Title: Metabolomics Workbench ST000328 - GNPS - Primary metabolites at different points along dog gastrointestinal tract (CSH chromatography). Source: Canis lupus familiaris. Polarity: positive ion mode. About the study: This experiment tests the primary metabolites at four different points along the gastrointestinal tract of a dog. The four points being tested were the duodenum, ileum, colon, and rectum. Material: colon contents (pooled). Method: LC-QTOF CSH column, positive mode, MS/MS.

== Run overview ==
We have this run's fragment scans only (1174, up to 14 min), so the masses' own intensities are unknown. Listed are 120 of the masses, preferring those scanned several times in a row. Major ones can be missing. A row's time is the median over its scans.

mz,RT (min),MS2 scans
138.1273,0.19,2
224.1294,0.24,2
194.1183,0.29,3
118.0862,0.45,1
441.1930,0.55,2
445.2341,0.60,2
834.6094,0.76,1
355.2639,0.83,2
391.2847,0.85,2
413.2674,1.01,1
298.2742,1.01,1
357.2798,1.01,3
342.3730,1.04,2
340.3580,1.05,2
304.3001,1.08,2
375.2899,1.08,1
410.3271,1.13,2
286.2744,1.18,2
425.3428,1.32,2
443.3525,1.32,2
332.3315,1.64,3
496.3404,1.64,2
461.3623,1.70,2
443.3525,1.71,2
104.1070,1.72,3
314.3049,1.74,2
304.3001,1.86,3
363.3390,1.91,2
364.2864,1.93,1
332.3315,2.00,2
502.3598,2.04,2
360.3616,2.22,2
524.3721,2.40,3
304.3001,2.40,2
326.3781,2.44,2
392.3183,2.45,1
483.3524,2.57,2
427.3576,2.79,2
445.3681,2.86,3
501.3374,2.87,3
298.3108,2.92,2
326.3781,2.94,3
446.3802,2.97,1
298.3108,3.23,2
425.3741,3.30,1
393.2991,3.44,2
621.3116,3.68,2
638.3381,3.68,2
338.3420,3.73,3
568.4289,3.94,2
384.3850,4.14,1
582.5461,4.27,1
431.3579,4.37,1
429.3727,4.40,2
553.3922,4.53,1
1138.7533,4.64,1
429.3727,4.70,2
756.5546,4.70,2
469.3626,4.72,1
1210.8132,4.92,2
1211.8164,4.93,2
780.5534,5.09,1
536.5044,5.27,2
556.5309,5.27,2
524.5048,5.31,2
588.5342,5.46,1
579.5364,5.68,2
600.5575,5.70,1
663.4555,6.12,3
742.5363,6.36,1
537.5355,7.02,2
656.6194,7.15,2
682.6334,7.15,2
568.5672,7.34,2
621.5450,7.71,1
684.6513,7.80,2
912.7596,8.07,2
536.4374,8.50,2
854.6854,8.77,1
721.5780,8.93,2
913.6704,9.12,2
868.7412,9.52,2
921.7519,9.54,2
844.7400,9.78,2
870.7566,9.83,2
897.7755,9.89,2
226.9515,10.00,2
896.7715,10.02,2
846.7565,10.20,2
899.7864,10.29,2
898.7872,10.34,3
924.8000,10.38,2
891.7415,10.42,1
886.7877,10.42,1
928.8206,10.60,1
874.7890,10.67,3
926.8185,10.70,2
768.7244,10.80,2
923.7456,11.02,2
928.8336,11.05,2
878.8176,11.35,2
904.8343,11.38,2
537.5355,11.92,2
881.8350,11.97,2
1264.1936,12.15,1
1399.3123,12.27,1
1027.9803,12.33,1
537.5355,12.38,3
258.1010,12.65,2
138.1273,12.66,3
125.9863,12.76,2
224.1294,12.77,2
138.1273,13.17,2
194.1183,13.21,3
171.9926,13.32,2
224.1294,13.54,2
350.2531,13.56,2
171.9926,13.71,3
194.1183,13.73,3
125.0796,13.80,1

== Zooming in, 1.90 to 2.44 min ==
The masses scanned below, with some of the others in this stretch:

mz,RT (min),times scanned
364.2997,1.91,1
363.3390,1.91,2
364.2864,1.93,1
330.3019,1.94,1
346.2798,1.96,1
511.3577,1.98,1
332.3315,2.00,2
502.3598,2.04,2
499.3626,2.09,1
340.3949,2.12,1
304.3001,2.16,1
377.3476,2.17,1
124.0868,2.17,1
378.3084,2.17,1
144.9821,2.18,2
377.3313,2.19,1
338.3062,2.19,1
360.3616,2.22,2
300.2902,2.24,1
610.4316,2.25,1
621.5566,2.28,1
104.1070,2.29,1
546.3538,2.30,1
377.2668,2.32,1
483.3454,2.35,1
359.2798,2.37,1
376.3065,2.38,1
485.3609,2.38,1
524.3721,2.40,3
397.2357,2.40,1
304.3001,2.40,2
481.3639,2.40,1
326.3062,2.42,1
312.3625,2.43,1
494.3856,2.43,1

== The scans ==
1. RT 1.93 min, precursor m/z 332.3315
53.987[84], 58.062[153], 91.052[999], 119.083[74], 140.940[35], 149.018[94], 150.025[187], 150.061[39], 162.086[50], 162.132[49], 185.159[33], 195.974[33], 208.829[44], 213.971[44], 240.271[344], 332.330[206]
Tentative composition C23H42N+. This scan alone may not settle the call. Some main peaks are unassigned, so the spectrum may be mixed.

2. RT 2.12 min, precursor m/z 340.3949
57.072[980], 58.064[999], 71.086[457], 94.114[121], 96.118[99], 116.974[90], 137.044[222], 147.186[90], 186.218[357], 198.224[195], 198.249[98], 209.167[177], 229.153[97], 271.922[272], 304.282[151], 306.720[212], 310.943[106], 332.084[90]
Fragments with one fitting formula: 71.086 C5H11+, 58.064 C3H8N+. No formula scored well. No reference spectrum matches.

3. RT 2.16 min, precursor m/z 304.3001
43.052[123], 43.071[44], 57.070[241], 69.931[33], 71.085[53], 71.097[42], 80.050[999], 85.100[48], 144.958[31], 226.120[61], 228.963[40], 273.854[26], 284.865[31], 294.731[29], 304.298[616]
The ion is C21H38N+. Likely class: Pyridines and derivatives. This scan alone may not settle the call.
Peaks: 57.070 C4H9+; 71.085 C5H11+; 80.050 C5H6N+; 304.298 C21H38N+ precursor

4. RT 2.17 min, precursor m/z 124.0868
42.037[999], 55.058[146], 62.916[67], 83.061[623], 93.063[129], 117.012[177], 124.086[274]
Tentative composition C6H10N3+. Some main peaks are unassigned, so the spectrum may be mixed.

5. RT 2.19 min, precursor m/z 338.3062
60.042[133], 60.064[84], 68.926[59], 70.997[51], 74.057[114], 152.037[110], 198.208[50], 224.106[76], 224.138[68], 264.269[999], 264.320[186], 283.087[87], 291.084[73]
Tentative composition C21H40NO2+.
Peaks: 264.269 C18H34N+ (C3H6O2 lost)

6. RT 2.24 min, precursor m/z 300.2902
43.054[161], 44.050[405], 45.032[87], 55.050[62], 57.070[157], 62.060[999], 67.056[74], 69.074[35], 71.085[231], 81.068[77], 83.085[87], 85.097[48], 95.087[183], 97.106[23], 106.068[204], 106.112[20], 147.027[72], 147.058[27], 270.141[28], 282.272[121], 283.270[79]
Fragments are those of a N-acylethanolamine. Mass fits NAE 16:0, C18H37NO2, as [M+H]+.
Peaks: 43.054 C3H7+; 44.050 C2H6N+; 57.070 C4H9+; 62.060 C2H8NO+; 71.085 C5H11+; 83.085 C6H11+

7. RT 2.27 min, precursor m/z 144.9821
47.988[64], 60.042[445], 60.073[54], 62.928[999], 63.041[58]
Tentative composition C2H7ClO3P+. Some main peaks are unassigned, so the spectrum may be mixed.

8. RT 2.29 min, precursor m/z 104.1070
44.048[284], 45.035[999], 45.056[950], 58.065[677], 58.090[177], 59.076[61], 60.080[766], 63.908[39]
The ion is C5H14NO+. This scan alone may not settle the call.

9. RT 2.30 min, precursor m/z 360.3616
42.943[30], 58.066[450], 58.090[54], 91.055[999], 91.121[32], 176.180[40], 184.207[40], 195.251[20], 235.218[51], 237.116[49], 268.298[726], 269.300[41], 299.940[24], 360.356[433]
Cetalkonium, CCCCCCCCCCCCCCCC[N+](C)(C)Cc1ccccc1 or a close isomer (C25H46N, [M]+). Likely class: Benzene and substituted derivatives.
Peaks: 58.066 C3H8N+; 91.055 C7H7+; 268.298 C18H38N+ (C7H8 lost)

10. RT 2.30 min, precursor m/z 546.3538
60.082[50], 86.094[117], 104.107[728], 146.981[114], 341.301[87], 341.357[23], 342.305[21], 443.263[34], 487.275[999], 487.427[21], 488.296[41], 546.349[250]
A weak lead: LPC 18:0, C26H54NO7P, [M+Na]+.
Peaks: 104.107 C5H14NO+; 146.981 C2H5NaO4P+; 487.275 C23H45NaO7P+ (C3H9N lost); 546.349 C26H54NNaO7P+ precursor

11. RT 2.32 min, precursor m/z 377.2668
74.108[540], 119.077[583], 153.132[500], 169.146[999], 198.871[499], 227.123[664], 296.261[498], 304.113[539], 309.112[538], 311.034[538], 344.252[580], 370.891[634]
Tentative composition C21H38NaO4+. Another ion of the same compound would help confirm this.

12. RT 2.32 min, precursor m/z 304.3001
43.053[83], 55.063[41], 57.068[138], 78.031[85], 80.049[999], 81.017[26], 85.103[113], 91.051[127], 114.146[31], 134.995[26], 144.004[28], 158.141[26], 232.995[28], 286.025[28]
Tentatively Cetylpyridinium, CCCCCCCCCCCCCCCC[n+]1ccccc1 or a related isomer (C21H38N, [M]+). Likely class: Pyridines and derivatives. This scan alone may not settle the call.
Peaks: 43.053 C3H7+; 80.049 C5H6N+
Ranked candidates for C21H38N [M]+: Cetylpyridinium, CCCCCCCCCCCCCCCC[n+]1ccccc1 44%; 1-[(4S)-4-methylpentadecyl]pyridin-1-ium, CCCCCCCCCCCC(C)CCC[n+]1ccccc1 8%; 1-(3-methylpentadecyl)pyridin-1-ium, CCCCCCCCCCCCC(C)CC[n+]1ccccc1 3%; not listed 45%

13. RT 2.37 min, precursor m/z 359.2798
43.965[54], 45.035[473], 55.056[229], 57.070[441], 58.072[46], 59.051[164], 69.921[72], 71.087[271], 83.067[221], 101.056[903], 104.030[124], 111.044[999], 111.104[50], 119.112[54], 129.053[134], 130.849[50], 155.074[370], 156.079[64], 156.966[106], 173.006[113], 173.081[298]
Tentative composition C20H39O5+. Some main peaks are unassigned, so the spectrum may be mixed.

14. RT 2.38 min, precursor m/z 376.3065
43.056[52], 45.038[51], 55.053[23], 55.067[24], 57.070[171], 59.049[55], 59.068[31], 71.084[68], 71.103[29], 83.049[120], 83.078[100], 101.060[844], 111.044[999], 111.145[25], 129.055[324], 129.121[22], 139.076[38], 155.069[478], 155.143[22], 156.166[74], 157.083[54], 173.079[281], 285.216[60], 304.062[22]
Likely formula C20H38O5 ([M+NH4]+, ion C20H42NO5+).
Peaks: 57.070 C4H9+; 59.049 C3H7O+; 83.049 C5H7O+; 101.060 C5H9O2+; 111.044 C6H7O2+; 129.055 C6H9O3+
Ranked candidates for C20H38O5 [M+NH4]+: 6-O-(2-butoxyethyl) 1-O-octyl hexanedioate, CCCCCCCCOC(=O)CCCCC(=O)OCCOCCCC 6%; 6-(2-dodecoxyethoxy)-6-oxohexanoic acid, CCCCCCCCCCCCOCCOC(=O)CCCCC(=O)O 4%; not listed 90%

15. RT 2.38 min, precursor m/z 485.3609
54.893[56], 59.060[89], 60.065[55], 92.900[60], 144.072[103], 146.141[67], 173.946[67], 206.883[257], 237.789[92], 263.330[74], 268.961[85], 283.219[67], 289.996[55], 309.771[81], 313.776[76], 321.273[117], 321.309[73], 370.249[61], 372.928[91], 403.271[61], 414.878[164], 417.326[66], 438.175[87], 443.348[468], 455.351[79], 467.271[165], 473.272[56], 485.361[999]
Mass differences fit C2H2O to 443.348. Fragments with one fitting formula: 59.060 C2H7N2+. No formula scored well. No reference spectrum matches.

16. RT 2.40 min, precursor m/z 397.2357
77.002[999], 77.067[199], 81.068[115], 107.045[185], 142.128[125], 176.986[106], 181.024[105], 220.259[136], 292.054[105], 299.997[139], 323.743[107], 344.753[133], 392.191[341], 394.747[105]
Elutes with scan 14, and the two masses fit one molecule, C20H38O5, as [M+NH4]+ there and [M+K]+ here. The ion is then C20H38KO5+.

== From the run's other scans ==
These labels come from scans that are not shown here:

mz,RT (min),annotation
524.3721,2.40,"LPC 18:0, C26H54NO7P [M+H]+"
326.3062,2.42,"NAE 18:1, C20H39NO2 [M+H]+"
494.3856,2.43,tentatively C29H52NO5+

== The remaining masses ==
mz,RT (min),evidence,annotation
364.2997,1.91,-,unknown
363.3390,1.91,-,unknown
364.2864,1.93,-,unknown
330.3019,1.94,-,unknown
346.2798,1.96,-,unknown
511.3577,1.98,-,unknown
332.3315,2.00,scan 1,tentatively C23H42N+ (the spectrum may be mixed)
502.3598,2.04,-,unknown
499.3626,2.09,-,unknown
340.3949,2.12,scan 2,unknown
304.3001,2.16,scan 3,probably C21H38N+
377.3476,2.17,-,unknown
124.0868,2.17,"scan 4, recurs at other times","tentatively C6H10N3+ (the spectrum may be mixed) (perhaps background, or a peak's tail)"
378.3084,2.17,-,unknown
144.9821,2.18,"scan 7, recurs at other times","tentatively C2H7ClO3P+ (the spectrum may be mixed) (perhaps background, or a peak's tail)"
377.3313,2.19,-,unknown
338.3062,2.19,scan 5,tentatively C21H40NO2+
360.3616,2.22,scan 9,"Cetalkonium or an isomer, C25H46N [M]+, usually a lab contaminant"
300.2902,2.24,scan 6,"NAE 16:0, C18H37NO2 [M+H]+"
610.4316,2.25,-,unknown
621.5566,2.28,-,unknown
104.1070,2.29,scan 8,probably C5H14NO+
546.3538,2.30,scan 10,"tentatively LPC 18:0, C26H54NO7P [M+Na]+"
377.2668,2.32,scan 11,tentatively C21H38NaO4+
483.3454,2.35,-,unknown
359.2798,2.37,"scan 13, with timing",probably [M+H]+ of the molecule that gives 376.3065 (C20H38O5)
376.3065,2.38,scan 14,probably C20H38O5 [M+NH4]+
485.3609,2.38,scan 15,unknown
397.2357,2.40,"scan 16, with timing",probably [M+K]+ of the molecule that gives 376.3065 (C20H38O5)
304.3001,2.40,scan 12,"tentatively Cetylpyridinium or an isomer, C21H38N [M]+, usually a lab contaminant"
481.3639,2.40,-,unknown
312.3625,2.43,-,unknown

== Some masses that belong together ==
- At 2.38 min, 3 masses probably come from one molecule, C20H38O5: 376.3065 [M+NH4]+, 359.2798 [M+H]+ and 397.2357 [M+K]+.